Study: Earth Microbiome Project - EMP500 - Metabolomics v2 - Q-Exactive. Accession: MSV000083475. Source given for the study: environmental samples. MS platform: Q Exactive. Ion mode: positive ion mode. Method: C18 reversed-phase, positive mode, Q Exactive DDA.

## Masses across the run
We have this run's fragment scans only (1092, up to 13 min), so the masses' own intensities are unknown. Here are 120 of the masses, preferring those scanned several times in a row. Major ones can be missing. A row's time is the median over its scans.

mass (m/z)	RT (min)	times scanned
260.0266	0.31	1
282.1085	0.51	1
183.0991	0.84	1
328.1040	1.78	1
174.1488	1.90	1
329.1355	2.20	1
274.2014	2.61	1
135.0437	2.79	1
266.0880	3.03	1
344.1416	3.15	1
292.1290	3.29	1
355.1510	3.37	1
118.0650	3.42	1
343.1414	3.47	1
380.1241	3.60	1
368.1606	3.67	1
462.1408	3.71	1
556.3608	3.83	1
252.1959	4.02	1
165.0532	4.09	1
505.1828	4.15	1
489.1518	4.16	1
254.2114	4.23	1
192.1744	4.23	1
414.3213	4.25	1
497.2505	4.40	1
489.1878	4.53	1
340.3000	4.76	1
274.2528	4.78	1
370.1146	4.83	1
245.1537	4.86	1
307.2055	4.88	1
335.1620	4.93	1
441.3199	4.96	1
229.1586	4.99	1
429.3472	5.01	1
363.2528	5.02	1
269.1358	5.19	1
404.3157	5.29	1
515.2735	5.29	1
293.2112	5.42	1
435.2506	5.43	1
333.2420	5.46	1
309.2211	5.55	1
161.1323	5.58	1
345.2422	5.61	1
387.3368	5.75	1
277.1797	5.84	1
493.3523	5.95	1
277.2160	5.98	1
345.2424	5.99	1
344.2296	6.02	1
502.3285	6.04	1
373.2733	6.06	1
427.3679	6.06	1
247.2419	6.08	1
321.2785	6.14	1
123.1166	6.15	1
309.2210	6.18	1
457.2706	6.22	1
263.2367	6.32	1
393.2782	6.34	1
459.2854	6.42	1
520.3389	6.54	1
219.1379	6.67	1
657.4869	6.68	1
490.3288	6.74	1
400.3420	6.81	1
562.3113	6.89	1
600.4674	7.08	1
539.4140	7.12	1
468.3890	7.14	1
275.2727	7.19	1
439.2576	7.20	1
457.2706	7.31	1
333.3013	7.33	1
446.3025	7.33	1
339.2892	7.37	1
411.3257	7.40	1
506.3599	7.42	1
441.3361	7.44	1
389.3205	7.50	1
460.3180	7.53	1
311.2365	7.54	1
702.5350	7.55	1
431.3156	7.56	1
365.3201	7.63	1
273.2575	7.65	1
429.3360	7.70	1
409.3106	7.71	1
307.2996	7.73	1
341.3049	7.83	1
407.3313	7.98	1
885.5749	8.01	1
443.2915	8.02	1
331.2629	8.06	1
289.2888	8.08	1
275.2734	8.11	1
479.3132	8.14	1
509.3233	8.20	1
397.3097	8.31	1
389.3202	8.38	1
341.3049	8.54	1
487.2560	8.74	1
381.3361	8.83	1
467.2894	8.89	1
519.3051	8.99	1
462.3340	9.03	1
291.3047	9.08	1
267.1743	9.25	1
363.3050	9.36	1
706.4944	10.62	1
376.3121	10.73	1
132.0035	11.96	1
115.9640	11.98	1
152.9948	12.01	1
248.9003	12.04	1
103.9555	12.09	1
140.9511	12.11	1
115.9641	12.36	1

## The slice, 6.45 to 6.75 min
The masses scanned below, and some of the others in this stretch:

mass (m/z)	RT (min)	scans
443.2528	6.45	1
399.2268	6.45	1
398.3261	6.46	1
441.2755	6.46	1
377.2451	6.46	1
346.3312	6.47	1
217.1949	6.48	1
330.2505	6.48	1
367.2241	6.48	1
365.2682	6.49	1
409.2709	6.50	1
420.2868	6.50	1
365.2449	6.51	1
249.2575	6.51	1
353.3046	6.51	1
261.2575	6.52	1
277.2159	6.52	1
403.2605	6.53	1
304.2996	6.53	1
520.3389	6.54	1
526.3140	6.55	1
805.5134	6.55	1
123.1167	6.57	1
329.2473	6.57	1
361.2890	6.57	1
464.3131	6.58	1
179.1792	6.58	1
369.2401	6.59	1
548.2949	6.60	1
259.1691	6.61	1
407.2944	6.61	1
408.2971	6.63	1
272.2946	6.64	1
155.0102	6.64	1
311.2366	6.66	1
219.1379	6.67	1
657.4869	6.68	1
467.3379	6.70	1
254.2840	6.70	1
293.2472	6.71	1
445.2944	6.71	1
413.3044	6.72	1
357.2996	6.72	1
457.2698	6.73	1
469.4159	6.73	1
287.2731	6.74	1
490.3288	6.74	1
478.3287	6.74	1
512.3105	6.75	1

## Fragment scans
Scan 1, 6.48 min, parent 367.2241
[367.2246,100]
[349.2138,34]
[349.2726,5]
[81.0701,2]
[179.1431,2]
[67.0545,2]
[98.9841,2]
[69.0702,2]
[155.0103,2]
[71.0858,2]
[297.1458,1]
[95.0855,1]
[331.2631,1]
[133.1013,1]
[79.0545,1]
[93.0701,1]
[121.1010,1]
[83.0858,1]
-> Best ion formula, uncertain: C22H32NaO3+.
Candidates for C22H32O3 [M+Na]+, with the chance of each:
  7% C=C(C)C1CC(C)(O)C(C)=CC1c1c(O)cc(CCCCC)cc1O
  3% C=C(CCC=C(C)C)C1CCC(C)(O)CC1c1c(C)cc(O)cc1O
  90% not listed
Peaks:
  67.0545 = C5H7+
  69.0702 = C5H9+
  71.0858 = C5H11+
  81.0701 = C6H9+
  179.1431 = C12H19O+
  297.1458 = C17H22NaO3+ (C5H10 lost)
  349.2138 = C22H30NaO2+ (H2O lost)
  367.2246 = precursor

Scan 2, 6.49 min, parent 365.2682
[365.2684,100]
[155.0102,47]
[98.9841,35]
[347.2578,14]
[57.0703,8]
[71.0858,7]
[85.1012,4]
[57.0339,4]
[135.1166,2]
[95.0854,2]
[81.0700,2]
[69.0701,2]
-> Ion formula C22H37O4+; adduct and structure open. A better scan would help confirm this.

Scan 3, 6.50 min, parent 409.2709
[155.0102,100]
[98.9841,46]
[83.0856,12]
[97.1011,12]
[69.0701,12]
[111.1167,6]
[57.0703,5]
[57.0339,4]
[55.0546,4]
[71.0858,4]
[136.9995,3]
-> C20H42O6P+; most likely C20H41O6P as [M+H]+. No structure assigned.
Peaks:
  55.0546 = C4H7+
  57.0339 = C3H5O+
  57.0703 = C4H9+
  69.0701 = C5H9+
  83.0856 = C6H11+
  97.1011 = C7H13+
  98.9841 = H4O4P+
  111.1167 = C8H15+
  155.0102 = C3H8O5P+

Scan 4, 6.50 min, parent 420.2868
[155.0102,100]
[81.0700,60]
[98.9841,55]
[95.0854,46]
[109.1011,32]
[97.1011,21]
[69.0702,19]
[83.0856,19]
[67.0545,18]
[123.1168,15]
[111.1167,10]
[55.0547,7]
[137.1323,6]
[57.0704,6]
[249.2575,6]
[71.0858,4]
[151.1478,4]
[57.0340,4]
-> By mass alone: 137.1323 C10H17+, 123.1168 C9H15+, 111.1167 C8H15+, 109.1011 C8H13+, 97.1011 C7H13+, 95.0854 C7H11+, 83.0856 C6H11+, 81.0700 C6H9+, 69.0702 C5H9+, 67.0545 C5H7+. Formula candidates: C21H43NO5P+, score 0.21.

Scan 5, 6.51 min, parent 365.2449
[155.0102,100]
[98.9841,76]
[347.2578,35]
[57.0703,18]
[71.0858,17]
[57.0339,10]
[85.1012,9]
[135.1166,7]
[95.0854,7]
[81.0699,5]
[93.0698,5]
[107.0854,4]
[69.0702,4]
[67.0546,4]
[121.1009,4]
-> By mass alone: 135.1166 C10H15+, 95.0854 C7H11+, 85.1012 C6H13+, 71.0858 C5H11+.

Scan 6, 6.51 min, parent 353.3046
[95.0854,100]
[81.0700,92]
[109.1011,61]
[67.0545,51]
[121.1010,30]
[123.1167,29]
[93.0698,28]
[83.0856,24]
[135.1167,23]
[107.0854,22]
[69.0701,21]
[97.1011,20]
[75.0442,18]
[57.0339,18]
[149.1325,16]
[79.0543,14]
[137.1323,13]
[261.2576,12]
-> Likely the lipid MG 19:1 (C22H42O4, [M+H-H2O]+).
Peaks:
  57.0339 = C3H5O+
  67.0545 = C5H7+
  69.0701 = C5H9+
  75.0442 = C3H7O2+
  79.0543 = C6H7+
  81.0700 = C6H9+
  83.0856 = C6H11+
  93.0698 = C7H9+
  95.0854 = C7H11+
  97.1011 = C7H13+
  107.0854 = C8H11+
  109.1011 = C8H13+
  123.1167 = C9H15+
  135.1167 = C10H15+
  137.1323 = C10H17+
  149.1325 = C11H17+
  261.2576 = C19H33+ (C3H8O3 lost)

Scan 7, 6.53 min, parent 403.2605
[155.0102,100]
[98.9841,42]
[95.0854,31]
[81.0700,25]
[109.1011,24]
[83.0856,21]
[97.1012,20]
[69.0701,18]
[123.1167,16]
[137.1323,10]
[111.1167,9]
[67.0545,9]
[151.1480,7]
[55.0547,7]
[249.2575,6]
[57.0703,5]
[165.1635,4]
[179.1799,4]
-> By mass alone: 151.1480 C11H19+, 137.1323 C10H17+, 123.1167 C9H15+, 111.1167 C8H15+, 109.1011 C8H13+, 97.1012 C7H13+, 95.0854 C7H11+, 83.0856 C6H11+, 81.0700 C6H9+, 69.0701 C5H9+, 67.0545 C5H7+. Formula candidates: C21H40O5P+, score 0.17.

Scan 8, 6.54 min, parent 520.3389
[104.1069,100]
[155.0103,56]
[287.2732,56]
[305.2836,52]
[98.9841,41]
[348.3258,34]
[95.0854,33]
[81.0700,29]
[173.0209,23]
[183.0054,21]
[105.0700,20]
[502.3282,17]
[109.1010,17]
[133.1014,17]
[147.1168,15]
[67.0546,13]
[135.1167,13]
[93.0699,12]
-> A weak lead: LPE 21:2, C26H50NO7P, [M+H]+.
Peaks:
  67.0546 = C5H7+
  81.0700 = C6H9+
  93.0699 = C7H9+
  95.0854 = C7H11+
  98.9841 = H4O4P+
  104.1069 = C5H14NO+
  105.0700 = C8H9+
  109.1010 = C8H13+
  133.1014 = C10H13+
  135.1167 = C10H15+
  147.1168 = C11H15+
  155.0103 = C3H8O5P+
  173.0209 = C3H10O6P+
  183.0054 = C4H8O6P+
  287.2732 = C21H35+
  305.2836 = C21H37O+
  348.3258 = C23H42NO+
  502.3282 = C26H49NO6P+ (H2O lost)

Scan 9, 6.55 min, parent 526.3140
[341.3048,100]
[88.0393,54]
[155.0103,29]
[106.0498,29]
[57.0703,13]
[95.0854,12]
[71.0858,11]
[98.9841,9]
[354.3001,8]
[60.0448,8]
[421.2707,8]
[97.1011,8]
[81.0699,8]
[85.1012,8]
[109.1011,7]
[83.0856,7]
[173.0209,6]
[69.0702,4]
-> A weak lead: LPS 18:0, C24H48NO9P, [M+H]+.
Peaks:
  57.0703 = C4H9+
  60.0448 = C2H6NO+
  69.0702 = C5H9+
  71.0858 = C5H11+
  81.0699 = C6H9+
  83.0856 = C6H11+
  85.1012 = C6H13+
  88.0393 = C3H6NO2+
  95.0854 = C7H11+
  97.1011 = C7H13+
  98.9841 = H4O4P+
  106.0498 = C3H8NO3+
  109.1011 = C8H13+
  155.0103 = C3H8O5P+
  173.0209 = C3H10O6P+
  341.3048 = C21H41O3+
  354.3001 = C21H40NO3+
  421.2707 = C21H42O6P+

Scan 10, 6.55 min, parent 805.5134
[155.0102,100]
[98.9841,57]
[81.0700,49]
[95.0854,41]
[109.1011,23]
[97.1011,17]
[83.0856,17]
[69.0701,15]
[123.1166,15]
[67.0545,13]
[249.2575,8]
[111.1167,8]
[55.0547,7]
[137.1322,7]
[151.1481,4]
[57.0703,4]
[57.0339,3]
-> By mass alone: 137.1322 C10H17+, 123.1166 C9H15+, 111.1167 C8H15+, 109.1011 C8H13+, 97.1011 C7H13+, 95.0854 C7H11+, 83.0856 C6H11+, 81.0700 C6H9+, 69.0701 C5H9+, 67.0545 C5H7+, 55.0547 C4H7+.

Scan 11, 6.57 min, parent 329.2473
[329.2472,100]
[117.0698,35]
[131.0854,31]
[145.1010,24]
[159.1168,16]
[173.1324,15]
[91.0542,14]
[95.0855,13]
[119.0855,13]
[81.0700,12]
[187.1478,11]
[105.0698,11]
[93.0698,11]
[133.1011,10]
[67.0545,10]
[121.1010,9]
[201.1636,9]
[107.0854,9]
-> Likely the lipid FA 22:5;O (C22H34O3, [M+H-H2O]+).
Peaks:
  67.0545 = C5H7+
  81.0700 = C6H9+
  91.0542 = C7H7+
  93.0698 = C7H9+
  95.0855 = C7H11+
  105.0698 = C8H9+
  107.0854 = C8H11+
  117.0698 = C9H9+
  119.0855 = C9H11+
  131.0854 = C10H11+
  133.1011 = C10H13+
  145.1010 = C11H13+
  159.1168 = C12H15+
  173.1324 = C13H17+
  187.1478 = C14H19+
  201.1636 = C15H21+
  329.2472 = precursor

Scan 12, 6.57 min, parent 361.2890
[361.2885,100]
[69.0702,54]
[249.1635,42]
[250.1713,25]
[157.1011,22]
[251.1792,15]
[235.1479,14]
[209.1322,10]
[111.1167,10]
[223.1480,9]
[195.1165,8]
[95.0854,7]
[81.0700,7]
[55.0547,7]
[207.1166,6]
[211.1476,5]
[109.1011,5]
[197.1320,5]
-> Best ion formula, uncertain: C27H37+.
Peaks:
  55.0547 = C4H7+
  69.0702 = C5H9+
  81.0700 = C6H9+
  95.0854 = C7H11+
  109.1011 = C8H13+
  111.1167 = C8H15+
  157.1011 = C12H13+
  195.1165 = C15H15+
  197.1320 = C15H17+
  207.1166 = C16H15+
  209.1322 = C16H17+
  211.1476 = C16H19+
  223.1480 = C17H19+
  235.1479 = C18H19+
  249.1635 = C19H21+
  250.1713 = C19H22+•
  251.1792 = C19H23+
  361.2885 = precursor

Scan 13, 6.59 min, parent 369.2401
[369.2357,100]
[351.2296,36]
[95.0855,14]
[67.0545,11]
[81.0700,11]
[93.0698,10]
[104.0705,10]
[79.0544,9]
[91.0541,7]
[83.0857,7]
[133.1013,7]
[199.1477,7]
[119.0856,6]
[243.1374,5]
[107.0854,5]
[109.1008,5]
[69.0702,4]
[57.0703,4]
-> Mass differences fit H2O to 351.2296. By mass alone: 133.1013 C10H13+, 119.0856 C9H11+, 109.1008 C8H13+, 107.0854 C8H11+, 104.0705 C4H10NO2+, 95.0855 C7H11+, 93.0698 C7H9+, 91.0541 C7H7+, 83.0857 C6H11+, 81.0700 C6H9+, 79.0544 C6H7+, 69.0702 C5H9+, 67.0545 C5H7+, 57.0703 C4H9+.

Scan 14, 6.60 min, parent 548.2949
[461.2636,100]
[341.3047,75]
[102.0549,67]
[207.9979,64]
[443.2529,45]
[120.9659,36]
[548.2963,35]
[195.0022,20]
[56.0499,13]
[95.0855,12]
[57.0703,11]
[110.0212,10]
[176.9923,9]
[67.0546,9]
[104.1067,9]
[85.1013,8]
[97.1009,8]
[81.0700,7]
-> Appears at about the same time as scan 9, and together they fit one molecule, C24H48NO9P, as [M+H]+ there and [M+Na]+ here. A weak lead: LPS 18:0, C24H48NO9P, [M+Na]+.
Peaks:
  56.0499 = C3H6N+
  57.0703 = C4H9+
  67.0546 = C5H7+
  81.0700 = C6H9+
  85.1013 = C6H13+
  95.0855 = C7H11+
  97.1009 = C7H13+
  102.0549 = C4H8NO2+
  104.1067 = C5H14NO+
  110.0212 = C3H5NNaO2+
  176.9923 = C3H7NaO5P+
  195.0022 = C3H9NaO6P+
  207.9979 = C3H8NNaO6P+
  341.3047 = C21H41O3+
  443.2529 = C21H41NaO6P+
  461.2636 = C21H43NaO7P+ (C3H5NO2 lost)
  548.2963 = precursor

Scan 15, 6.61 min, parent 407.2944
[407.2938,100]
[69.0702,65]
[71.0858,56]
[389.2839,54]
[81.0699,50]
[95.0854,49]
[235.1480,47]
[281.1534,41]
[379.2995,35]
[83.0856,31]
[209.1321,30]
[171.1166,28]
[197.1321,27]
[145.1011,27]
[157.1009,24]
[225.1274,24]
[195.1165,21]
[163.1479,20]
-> Best ion formula, uncertain: C28H39O2+.
Peaks:
  69.0702 = C5H9+
  71.0858 = C5H11+
  81.0699 = C6H9+
  83.0856 = C6H11+
  95.0854 = C7H11+
  145.1011 = C11H13+
  157.1009 = C12H13+
  163.1479 = C12H19+
  171.1166 = C13H15+
  195.1165 = C15H15+
  197.1321 = C15H17+
  209.1321 = C16H17+
  225.1274 = C16H17O+
  235.1480 = C18H19+
  281.1534 = C19H21O2+
  379.2995 = C27H39O+ (CO lost)
  389.2839 = C28H37O+ (H2O lost)
  407.2938 = precursor

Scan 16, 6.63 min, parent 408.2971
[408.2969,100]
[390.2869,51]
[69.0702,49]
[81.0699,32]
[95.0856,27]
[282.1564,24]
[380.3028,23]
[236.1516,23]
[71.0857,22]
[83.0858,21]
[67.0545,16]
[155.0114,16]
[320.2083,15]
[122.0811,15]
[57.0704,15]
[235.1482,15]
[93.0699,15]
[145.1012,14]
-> Best ion formula, uncertain: C28H39O2+. What was isolated is the M+1 isotope of that ion.

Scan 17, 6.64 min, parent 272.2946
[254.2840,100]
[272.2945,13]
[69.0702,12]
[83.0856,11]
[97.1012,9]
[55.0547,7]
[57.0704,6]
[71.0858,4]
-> A weak lead: SPB 17:0;O, C17H37NO, [M+H]+.
Peaks:
  55.0547 = C4H7+
  57.0704 = C4H9+
  69.0702 = C5H9+
  83.0856 = C6H11+
  97.1012 = C7H13+
  254.2840 = C17H36N+ (H2O lost)
  272.2945 = precursor

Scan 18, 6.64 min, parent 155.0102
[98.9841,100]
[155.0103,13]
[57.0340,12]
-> Ion formula C3H8O5P+; adduct and structure open.
Peaks:
  57.0340 = C3H5O+ (H3PO4 lost)
  98.9841 = H4O4P+ (C3H4O lost)
  155.0103 = precursor

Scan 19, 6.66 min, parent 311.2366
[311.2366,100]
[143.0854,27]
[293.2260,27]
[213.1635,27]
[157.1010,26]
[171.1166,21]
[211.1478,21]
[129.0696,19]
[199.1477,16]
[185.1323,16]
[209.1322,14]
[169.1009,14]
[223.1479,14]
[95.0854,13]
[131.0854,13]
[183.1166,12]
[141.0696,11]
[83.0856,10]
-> Ion formula C22H31O+; adduct and structure open.
Peaks:
  83.0856 = C6H11+
  95.0854 = C7H11+
  129.0696 = C10H9+
  131.0854 = C10H11+
  141.0696 = C11H9+
  143.0854 = C11H11+
  157.1010 = C12H13+
  169.1009 = C13H13+
  171.1166 = C13H15+
  183.1166 = C14H15+
  185.1323 = C14H17+
  199.1477 = C15H19+
  209.1322 = C16H17+
  211.1478 = C16H19+
  213.1635 = C16H21+ (C6H10O lost)
  223.1479 = C17H19+ (C5H12O lost)
  293.2260 = C22H29+ (H2O lost)
  311.2366 = precursor

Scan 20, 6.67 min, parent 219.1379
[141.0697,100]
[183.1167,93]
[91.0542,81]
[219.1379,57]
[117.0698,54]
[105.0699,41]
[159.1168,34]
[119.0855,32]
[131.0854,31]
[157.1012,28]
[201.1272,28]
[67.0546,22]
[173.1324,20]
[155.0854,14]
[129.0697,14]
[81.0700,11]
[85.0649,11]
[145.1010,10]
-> Ion formula C14H19O2+; adduct and structure open.
Peaks:
  67.0546 = C5H7+
  81.0700 = C6H9+
  85.0649 = C5H9O+
  91.0542 = C7H7+
  105.0699 = C8H9+
  117.0698 = C9H9+
  119.0855 = C9H11+
  129.0697 = C10H9+ (C4H10O2 lost)
  131.0854 = C10H11+ (C4H8O2 lost)
  141.0697 = C11H9+
  145.1010 = C11H13+ (C3H6O2 lost)
  155.0854 = C12H11+
  157.1012 = C12H13+ (C2H6O2 lost)
  159.1168 = C12H15+ (C2H4O2 lost)
  173.1324 = C13H17+ (CH2O2 lost)
  183.1167 = C14H15+ (2 H2O lost)
  201.1272 = C14H17O+ (H2O lost)
  219.1379 = precursor

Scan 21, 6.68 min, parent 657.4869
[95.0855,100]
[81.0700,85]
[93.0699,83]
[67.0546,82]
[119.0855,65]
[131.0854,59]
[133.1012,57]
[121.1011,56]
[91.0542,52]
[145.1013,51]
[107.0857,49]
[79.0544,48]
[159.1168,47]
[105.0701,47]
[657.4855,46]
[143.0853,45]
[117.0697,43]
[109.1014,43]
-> Best ion formula, uncertain: C44H65O4+.
Peaks:
  67.0546 = C5H7+
  79.0544 = C6H7+
  81.0700 = C6H9+
  91.0542 = C7H7+
  93.0699 = C7H9+
  95.0855 = C7H11+
  105.0701 = C8H9+
  107.0857 = C8H11+
  109.1014 = C8H13+
  117.0697 = C9H9+
  119.0855 = C9H11+
  131.0854 = C10H11+
  133.1012 = C10H13+
  143.0853 = C11H11+
  145.1013 = C11H13+
  159.1168 = C12H15+
  657.4855 = precursor

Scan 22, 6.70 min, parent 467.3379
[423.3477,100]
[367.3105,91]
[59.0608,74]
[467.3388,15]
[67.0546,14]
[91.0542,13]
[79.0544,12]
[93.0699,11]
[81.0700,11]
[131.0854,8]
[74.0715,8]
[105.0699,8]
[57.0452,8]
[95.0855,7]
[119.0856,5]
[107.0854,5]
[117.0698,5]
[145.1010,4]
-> Mass differences fit CO2 to 423.3477. By mass alone: 131.0854 C10H11+, 119.0856 C9H11+, 105.0699 C8H9+, 95.0855 C7H11+, 93.0699 C7H9+, 91.0542 C7H7+, 81.0700 C6H9+, 79.0544 C6H7+, 74.0715 C2H8N3+, 67.0546 C5H7+, 59.0608 C2H7N2+. Formula candidates: C28H43N4O2+, score 0.48.

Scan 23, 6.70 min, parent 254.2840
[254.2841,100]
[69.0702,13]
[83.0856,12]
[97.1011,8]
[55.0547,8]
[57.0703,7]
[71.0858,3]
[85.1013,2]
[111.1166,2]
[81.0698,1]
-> Elutes with scan 17, and together they fit one molecule, C17H37NO, as [M+H]+ there and [M+H-H2O]+ here. That would make the ion C17H36N+.
Peaks:
  55.0547 = C4H7+
  57.0703 = C4H9+
  69.0702 = C5H9+
  71.0858 = C5H11+
  81.0698 = C6H9+
  83.0856 = C6H11+
  85.1013 = C6H13+
  97.1011 = C7H13+
  111.1166 = C8H15+
  254.2841 = precursor

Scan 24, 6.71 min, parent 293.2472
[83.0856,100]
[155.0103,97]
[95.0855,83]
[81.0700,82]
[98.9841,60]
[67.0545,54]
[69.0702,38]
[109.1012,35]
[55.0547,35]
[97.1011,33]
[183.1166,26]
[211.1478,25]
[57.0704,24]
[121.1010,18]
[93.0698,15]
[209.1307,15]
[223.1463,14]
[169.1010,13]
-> Ion formula C19H33O2+; adduct and structure open.
Peaks:
  55.0547 = C4H7+
  57.0704 = C4H9+
  67.0545 = C5H7+
  69.0702 = C5H9+
  81.0700 = C6H9+
  83.0856 = C6H11+
  93.0698 = C7H9+
  95.0855 = C7H11+
  97.1011 = C7H13+
  109.1012 = C8H13+

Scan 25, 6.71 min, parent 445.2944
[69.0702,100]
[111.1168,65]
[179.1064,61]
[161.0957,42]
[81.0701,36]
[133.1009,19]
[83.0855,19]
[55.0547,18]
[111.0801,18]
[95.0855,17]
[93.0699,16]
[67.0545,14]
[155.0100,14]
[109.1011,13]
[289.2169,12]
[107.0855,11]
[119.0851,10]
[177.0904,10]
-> Ion formula C27H41O5+; adduct and structure open.
Peaks:
  55.0547 = C4H7+
  67.0545 = C5H7+
  69.0702 = C5H9+
  81.0701 = C6H9+
  83.0855 = C6H11+
  93.0699 = C7H9+
  95.0855 = C7H11+
  107.0855 = C8H11+
  109.1011 = C8H13+
  111.0801 = C7H11O+
  111.1168 = C8H15+
  119.0851 = C9H11+
  133.1009 = C10H13+
  161.0957 = C11H13O+
  177.0904 = C11H13O2+
  179.1064 = C11H15O2+
  289.2169 = C19H29O2+

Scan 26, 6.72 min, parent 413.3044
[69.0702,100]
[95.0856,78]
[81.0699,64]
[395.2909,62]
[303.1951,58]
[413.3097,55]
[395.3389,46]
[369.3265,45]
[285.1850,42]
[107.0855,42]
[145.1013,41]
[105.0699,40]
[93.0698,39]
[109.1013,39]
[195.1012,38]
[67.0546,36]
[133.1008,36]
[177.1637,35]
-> Ion formula C27H41O3+; adduct and structure open.
Peaks:
  67.0546 = C5H7+
  69.0702 = C5H9+
  81.0699 = C6H9+
  93.0698 = C7H9+
  95.0856 = C7H11+
  105.0699 = C8H9+
  107.0855 = C8H11+
  109.1013 = C8H13+
  133.1008 = C10H13+
  145.1013 = C11H13+
  177.1637 = C13H21+
  195.1012 = C11H15O3+
  285.1850 = C19H25O2+
  303.1951 = C19H27O3+
  413.3097 = precursor

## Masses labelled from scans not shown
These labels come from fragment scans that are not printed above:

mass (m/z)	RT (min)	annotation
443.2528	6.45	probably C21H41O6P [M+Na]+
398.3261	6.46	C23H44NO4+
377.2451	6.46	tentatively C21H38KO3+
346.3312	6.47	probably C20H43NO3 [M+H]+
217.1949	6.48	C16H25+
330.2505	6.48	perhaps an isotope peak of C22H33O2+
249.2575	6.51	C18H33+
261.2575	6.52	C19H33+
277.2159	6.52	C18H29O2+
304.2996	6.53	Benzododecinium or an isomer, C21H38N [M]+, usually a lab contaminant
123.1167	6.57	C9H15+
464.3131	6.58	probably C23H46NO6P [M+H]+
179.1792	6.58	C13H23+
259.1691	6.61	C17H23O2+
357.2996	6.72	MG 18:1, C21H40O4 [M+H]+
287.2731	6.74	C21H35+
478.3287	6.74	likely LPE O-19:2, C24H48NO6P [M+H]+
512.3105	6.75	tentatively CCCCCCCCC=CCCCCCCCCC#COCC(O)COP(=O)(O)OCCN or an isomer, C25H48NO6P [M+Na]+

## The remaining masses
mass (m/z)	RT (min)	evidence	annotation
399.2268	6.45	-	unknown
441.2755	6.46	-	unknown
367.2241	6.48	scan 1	tentatively C22H32NaO3+
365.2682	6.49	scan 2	probably C22H37O4+
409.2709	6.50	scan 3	probably C20H41O6P [M+H]+
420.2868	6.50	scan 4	unknown
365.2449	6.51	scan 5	unknown
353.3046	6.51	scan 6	likely MG 19:1, C22H42O4 [M+H-H2O]+
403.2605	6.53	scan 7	unknown
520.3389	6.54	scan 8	tentatively LPE 21:2, C26H50NO7P [M+H]+
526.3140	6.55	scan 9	tentatively LPS 18:0, C24H48NO9P [M+H]+
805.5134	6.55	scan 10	unknown
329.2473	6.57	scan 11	likely FA 22:5;O, C22H34O3 [M+H-H2O]+
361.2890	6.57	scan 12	tentatively C27H37+
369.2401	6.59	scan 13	unknown
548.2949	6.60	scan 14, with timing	probably [M+Na]+ of the molecule that gives 526.3140 (tentatively LPS 18:0)
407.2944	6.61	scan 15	tentatively C28H39O2+
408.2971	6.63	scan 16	perhaps an isotope peak of C28H39O2+
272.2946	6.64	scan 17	tentatively SPB 17:0;O, C17H37NO [M+H]+
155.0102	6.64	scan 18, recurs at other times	C3H8O5P+ (perhaps background, or a peak's tail)
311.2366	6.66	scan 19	C22H31O+
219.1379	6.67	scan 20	C14H19O2+
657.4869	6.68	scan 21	tentatively C44H65O4+
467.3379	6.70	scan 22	unknown
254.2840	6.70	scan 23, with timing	probably [M+H-H2O]+ of the molecule that gives 272.2946 (tentatively SPB 17:0;O)
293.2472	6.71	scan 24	C19H33O2+
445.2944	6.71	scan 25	C27H41O5+
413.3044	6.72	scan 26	C27H41O3+
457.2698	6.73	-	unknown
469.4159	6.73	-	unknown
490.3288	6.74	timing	probably [M+H]+ of the molecule that gives 512.3105 (tentatively CCCCCCCCC=CCCCCCCCCC#COCC(O)COP(=O)(O)OCCN or an isomer)

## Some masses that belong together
- At 6.55 min, 2 masses probably come from one molecule, tentatively LPS 18:0 (C24H48NO9P): 526.3140 [M+H]+ and 548.2949 [M+Na]+.
- At 6.64 min, 2 masses probably come from one molecule, tentatively SPB 17:0;O (C17H37NO): 272.2946 [M+H]+ and 254.2840 [M+H-H2O]+.
- At 6.75 min, 2 masses probably come from one molecule, tentatively CCCCCCCCC=CCCCCCCCCC#COCC(O)COP(=O)(O)OCCN or an isomer (C25H48NO6P): 512.3105 [M+Na]+ and 490.3288 [M+H]+.